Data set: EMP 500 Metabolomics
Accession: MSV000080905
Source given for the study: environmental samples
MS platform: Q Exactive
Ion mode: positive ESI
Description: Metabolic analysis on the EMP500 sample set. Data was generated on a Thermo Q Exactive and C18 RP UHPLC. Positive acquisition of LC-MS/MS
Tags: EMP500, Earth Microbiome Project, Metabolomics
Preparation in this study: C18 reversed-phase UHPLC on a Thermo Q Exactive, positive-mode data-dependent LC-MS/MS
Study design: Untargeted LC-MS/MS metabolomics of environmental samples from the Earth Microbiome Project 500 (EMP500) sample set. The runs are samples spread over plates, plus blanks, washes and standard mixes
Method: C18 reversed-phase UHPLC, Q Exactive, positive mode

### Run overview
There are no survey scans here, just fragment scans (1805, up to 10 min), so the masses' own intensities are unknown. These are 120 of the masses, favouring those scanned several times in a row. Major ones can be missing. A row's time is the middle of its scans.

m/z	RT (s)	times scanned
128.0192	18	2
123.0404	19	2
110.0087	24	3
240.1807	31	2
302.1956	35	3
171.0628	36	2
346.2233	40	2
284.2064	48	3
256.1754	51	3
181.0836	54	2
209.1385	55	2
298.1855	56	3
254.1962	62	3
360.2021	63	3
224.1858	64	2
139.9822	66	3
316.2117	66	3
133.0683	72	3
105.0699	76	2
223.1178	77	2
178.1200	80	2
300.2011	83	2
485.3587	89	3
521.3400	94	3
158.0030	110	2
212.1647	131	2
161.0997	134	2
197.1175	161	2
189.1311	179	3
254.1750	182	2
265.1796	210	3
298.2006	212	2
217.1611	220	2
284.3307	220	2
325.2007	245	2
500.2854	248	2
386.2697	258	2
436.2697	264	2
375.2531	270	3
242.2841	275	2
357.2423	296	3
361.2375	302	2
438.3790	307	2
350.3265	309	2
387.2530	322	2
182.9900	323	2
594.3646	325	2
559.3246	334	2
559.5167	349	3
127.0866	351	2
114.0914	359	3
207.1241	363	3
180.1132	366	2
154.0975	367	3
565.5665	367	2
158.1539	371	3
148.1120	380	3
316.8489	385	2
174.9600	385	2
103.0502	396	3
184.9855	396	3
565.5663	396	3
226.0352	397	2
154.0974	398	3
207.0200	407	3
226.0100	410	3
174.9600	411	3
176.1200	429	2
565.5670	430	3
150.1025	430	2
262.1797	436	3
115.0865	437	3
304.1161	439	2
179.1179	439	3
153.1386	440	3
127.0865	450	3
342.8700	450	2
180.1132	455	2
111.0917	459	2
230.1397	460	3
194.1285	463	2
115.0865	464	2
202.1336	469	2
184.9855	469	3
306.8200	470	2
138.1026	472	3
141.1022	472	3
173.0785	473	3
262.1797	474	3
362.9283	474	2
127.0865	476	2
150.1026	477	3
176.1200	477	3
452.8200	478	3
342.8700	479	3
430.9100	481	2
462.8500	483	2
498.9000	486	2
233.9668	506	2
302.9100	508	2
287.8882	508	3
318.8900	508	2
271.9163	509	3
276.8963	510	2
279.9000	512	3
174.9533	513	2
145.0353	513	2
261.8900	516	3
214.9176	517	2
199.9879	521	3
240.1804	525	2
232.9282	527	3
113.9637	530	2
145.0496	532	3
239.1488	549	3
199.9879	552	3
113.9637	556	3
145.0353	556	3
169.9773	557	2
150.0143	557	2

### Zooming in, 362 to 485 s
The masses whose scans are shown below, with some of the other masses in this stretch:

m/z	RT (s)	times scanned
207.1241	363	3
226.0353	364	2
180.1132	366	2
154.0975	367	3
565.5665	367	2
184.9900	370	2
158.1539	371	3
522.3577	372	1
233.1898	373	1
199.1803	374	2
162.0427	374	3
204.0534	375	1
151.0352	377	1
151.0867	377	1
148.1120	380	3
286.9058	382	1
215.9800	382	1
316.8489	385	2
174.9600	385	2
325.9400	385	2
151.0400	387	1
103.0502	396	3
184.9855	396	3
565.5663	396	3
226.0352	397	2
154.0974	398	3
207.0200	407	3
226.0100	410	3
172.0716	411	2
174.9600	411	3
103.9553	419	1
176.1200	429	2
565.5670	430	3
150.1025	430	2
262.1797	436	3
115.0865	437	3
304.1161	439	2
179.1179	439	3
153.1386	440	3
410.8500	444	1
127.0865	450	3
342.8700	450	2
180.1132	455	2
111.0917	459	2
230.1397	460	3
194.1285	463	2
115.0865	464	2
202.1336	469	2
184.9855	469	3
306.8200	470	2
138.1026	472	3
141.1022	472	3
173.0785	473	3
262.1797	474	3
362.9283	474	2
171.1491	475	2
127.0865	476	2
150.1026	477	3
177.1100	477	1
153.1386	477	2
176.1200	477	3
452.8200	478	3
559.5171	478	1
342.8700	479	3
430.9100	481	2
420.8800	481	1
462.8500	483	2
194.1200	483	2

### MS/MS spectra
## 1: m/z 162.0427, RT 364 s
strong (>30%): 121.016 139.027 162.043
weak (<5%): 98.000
Reads as calcium adduct ion (CaC2H10N4O2+).

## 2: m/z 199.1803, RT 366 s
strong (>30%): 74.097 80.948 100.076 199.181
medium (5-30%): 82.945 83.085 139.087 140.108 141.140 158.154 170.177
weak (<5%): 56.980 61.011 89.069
Likely formula C11H22N2O ([M+H]+, ion C11H23N2O+).
Ranked candidates for C11H22N2O [M+H]+: 3-cyclohexyl-1,1-diethylurea, CCN(CC)C(=O)NC1CCCCC1: 0.34 | not listed: 0.66
Assigned peaks: 74.097 C4H12N+ | 83.085 C6H11+ | 100.076 C5H10NO+ (loss of C6H13N) | 140.108 C8H14NO+ (loss of C3H9N) | 141.140 C8H17N2+ (loss of C3H6O) | 158.154 C9H20NO+ (loss of C2H3N) | 199.181 precursor

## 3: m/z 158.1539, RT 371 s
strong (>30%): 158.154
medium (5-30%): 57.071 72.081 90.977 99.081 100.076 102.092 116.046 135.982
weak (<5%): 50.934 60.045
Likely formula C9H19NO ([M+H]+, ion C9H20NO+).
Assigned peaks: 57.071 C4H9+ | 60.045 C2H6NO+ (loss of C7H14) | 72.081 C4H10N+ (loss of C5H10O) | 99.081 C6H11O+ (loss of C3H9N) | 100.076 C5H10NO+ (loss of C4H10) | 102.092 C5H12NO+ (loss of C4H8) | 158.154 precursor

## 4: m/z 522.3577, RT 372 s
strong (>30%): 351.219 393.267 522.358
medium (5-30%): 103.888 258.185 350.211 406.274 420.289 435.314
Tentative formulas, best first: C33H48NO4+ 0.72. Assuming C33H48NO4+: fragments: 420.289 C28H38NO2+, 406.274 C27H36NO2+, 350.211 C23H28NO2+, 258.185 C17H24NO+.

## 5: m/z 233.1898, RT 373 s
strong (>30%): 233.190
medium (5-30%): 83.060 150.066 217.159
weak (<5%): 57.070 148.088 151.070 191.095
Small ions: 57.070 C4H9+.

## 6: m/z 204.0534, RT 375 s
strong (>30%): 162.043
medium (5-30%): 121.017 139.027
Likely formula C8H11N3O ([M+K]+, ion C8H11KN3O+). Likely class: Organonitrogen compounds. Another ion of the same compound would help confirm this.
Assigned peaks: 121.017 C4H6KN2+ (loss of C4H5NO) | 139.027 C4H8KN2O+ (loss of C4H3N) | 162.043 C6H9KN3+ (loss of C2H2O)

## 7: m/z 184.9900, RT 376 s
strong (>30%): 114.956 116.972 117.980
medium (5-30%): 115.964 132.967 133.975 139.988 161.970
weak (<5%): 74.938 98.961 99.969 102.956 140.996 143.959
Reads as inorganic or metal-containing ion.

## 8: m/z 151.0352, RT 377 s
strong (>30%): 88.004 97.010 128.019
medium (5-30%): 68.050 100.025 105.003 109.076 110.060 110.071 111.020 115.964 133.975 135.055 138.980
Reads as magnesium adduct ion (MgC5H7N2O2+). This scan alone may not settle the call.

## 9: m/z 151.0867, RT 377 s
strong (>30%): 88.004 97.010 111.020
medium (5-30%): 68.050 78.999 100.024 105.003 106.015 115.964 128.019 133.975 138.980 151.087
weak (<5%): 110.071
Best ion formula, uncertain: C8H11N2O+. The call may need more than this one scan. Much of the strong signal is not assigned to this ion.

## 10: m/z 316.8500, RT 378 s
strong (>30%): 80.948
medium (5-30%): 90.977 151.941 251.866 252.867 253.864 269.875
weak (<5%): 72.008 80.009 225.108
Reads as inorganic or metal-containing ion.

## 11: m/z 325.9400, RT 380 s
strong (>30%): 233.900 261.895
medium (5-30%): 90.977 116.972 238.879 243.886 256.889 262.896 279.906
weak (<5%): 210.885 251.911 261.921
Reads as inorganic or metal-containing ion.

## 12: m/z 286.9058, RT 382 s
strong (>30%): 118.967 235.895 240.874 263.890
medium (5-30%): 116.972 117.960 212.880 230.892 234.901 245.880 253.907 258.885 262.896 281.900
Reads as inorganic or metal-containing ion.

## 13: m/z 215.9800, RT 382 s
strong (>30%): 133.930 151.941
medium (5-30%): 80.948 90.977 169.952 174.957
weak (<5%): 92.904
Reads as inorganic or metal-containing ion.

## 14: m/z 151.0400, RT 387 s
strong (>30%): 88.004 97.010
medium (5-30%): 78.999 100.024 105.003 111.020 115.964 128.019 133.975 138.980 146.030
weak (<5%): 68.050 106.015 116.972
Best ion formula, uncertain: C8H7O3+. Possibly formed in the source. Much of the strong signal is not assigned to this ion.

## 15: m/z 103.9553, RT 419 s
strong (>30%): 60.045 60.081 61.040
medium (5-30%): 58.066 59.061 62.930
Unassigned.

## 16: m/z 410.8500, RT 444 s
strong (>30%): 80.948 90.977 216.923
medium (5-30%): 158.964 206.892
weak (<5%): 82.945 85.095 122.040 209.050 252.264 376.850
Reads as inorganic or metal-containing ion.

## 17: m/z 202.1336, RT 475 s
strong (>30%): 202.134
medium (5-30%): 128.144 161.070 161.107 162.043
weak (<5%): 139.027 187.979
Ion formula C12H16N3+; adduct and structure open. This scan alone may not settle the call.

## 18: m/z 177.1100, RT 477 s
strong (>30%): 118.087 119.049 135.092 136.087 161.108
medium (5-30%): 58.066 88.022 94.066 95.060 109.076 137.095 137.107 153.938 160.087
Small ions: 118.087 C5H12NO2+, 109.076 C6H9N2+, 95.060 C5H7N2+, 94.066 C6H8N+, 58.066 C3H8N+.

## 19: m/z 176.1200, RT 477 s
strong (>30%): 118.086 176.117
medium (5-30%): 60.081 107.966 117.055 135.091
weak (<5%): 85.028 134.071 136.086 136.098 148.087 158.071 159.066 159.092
Small ions: 159.092 C10H11N2+, 134.071 C7H8N3+, 60.081 C3H10N+.

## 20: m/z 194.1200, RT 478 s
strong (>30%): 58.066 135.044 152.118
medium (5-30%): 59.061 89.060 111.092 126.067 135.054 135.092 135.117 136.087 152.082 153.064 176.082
Small ions: 89.060 C4H9O2+, 58.066 C3H8N+. Often a marker: 89.060 (polyethylene glycol unit); isomers are possible.

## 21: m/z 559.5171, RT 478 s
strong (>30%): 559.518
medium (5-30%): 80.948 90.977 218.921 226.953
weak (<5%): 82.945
Reads as inorganic or metal-containing ion.

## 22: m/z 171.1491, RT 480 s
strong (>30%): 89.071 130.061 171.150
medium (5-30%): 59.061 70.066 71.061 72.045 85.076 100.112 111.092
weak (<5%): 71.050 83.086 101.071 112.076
Likely formula C9H18N2O ([M+H]+, ion C9H19N2O+).

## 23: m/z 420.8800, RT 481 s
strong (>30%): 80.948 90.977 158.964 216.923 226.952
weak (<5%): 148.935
Reads as inorganic or metal-containing ion.

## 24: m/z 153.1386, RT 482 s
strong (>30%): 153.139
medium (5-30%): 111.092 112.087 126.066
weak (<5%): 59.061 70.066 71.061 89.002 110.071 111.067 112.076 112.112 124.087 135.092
Best ion formula, uncertain: C9H17N2+.

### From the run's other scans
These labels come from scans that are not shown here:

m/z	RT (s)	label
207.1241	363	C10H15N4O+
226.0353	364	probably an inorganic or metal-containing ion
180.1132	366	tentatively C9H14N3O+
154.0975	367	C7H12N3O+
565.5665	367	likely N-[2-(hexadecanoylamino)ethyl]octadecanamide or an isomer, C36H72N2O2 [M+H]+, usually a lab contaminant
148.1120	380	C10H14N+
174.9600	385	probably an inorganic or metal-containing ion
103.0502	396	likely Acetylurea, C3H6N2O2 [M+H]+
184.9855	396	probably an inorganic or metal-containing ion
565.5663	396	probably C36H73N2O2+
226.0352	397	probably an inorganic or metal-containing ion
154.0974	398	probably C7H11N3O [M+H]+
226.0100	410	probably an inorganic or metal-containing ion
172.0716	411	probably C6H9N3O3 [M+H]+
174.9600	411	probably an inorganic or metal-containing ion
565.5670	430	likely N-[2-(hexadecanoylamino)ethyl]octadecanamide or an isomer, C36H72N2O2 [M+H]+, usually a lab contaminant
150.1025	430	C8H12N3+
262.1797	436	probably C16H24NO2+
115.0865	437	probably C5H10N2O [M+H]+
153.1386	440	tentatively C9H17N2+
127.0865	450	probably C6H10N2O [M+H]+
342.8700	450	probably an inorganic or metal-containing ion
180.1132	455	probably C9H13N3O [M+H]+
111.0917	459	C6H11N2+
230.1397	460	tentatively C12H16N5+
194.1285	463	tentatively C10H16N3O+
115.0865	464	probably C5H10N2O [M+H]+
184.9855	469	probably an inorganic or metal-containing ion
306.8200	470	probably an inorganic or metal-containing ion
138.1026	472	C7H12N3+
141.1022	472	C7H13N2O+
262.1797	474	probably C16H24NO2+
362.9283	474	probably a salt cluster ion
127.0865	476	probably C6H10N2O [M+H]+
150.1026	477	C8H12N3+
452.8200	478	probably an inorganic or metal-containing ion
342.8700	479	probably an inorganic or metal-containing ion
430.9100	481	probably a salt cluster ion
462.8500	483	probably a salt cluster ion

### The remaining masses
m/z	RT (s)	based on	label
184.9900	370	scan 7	probably an inorganic or metal-containing ion
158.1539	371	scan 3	probably C9H19NO [M+H]+
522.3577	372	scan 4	no label
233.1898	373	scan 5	no label
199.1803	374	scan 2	probably C11H22N2O [M+H]+
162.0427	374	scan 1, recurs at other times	probably a calcium adduct ion (perhaps background, or a peak's tail)
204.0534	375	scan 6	probably C8H11N3O [M+K]+
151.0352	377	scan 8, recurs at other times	probably a magnesium adduct ion (perhaps background, or a peak's tail)
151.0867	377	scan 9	tentatively C8H11N2O+ (the spectrum may be mixed)
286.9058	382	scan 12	probably an inorganic or metal-containing ion
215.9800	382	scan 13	probably an inorganic or metal-containing ion
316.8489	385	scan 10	probably an inorganic or metal-containing ion
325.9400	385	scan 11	probably an inorganic or metal-containing ion
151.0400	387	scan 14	tentatively C8H7O3+ (the spectrum may be mixed)
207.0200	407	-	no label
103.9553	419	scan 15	no label
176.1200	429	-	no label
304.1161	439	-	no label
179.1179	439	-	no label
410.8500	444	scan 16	probably an inorganic or metal-containing ion
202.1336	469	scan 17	probably C12H16N3+
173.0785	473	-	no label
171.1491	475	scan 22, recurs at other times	probably C9H18N2O [M+H]+ (perhaps background, or a peak's tail)
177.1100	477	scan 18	no label
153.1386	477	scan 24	tentatively C9H17N2+
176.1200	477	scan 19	no label
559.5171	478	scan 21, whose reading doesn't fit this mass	no label
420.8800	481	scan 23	probably an inorganic or metal-containing ion
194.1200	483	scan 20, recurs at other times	no label (perhaps background, or a peak's tail)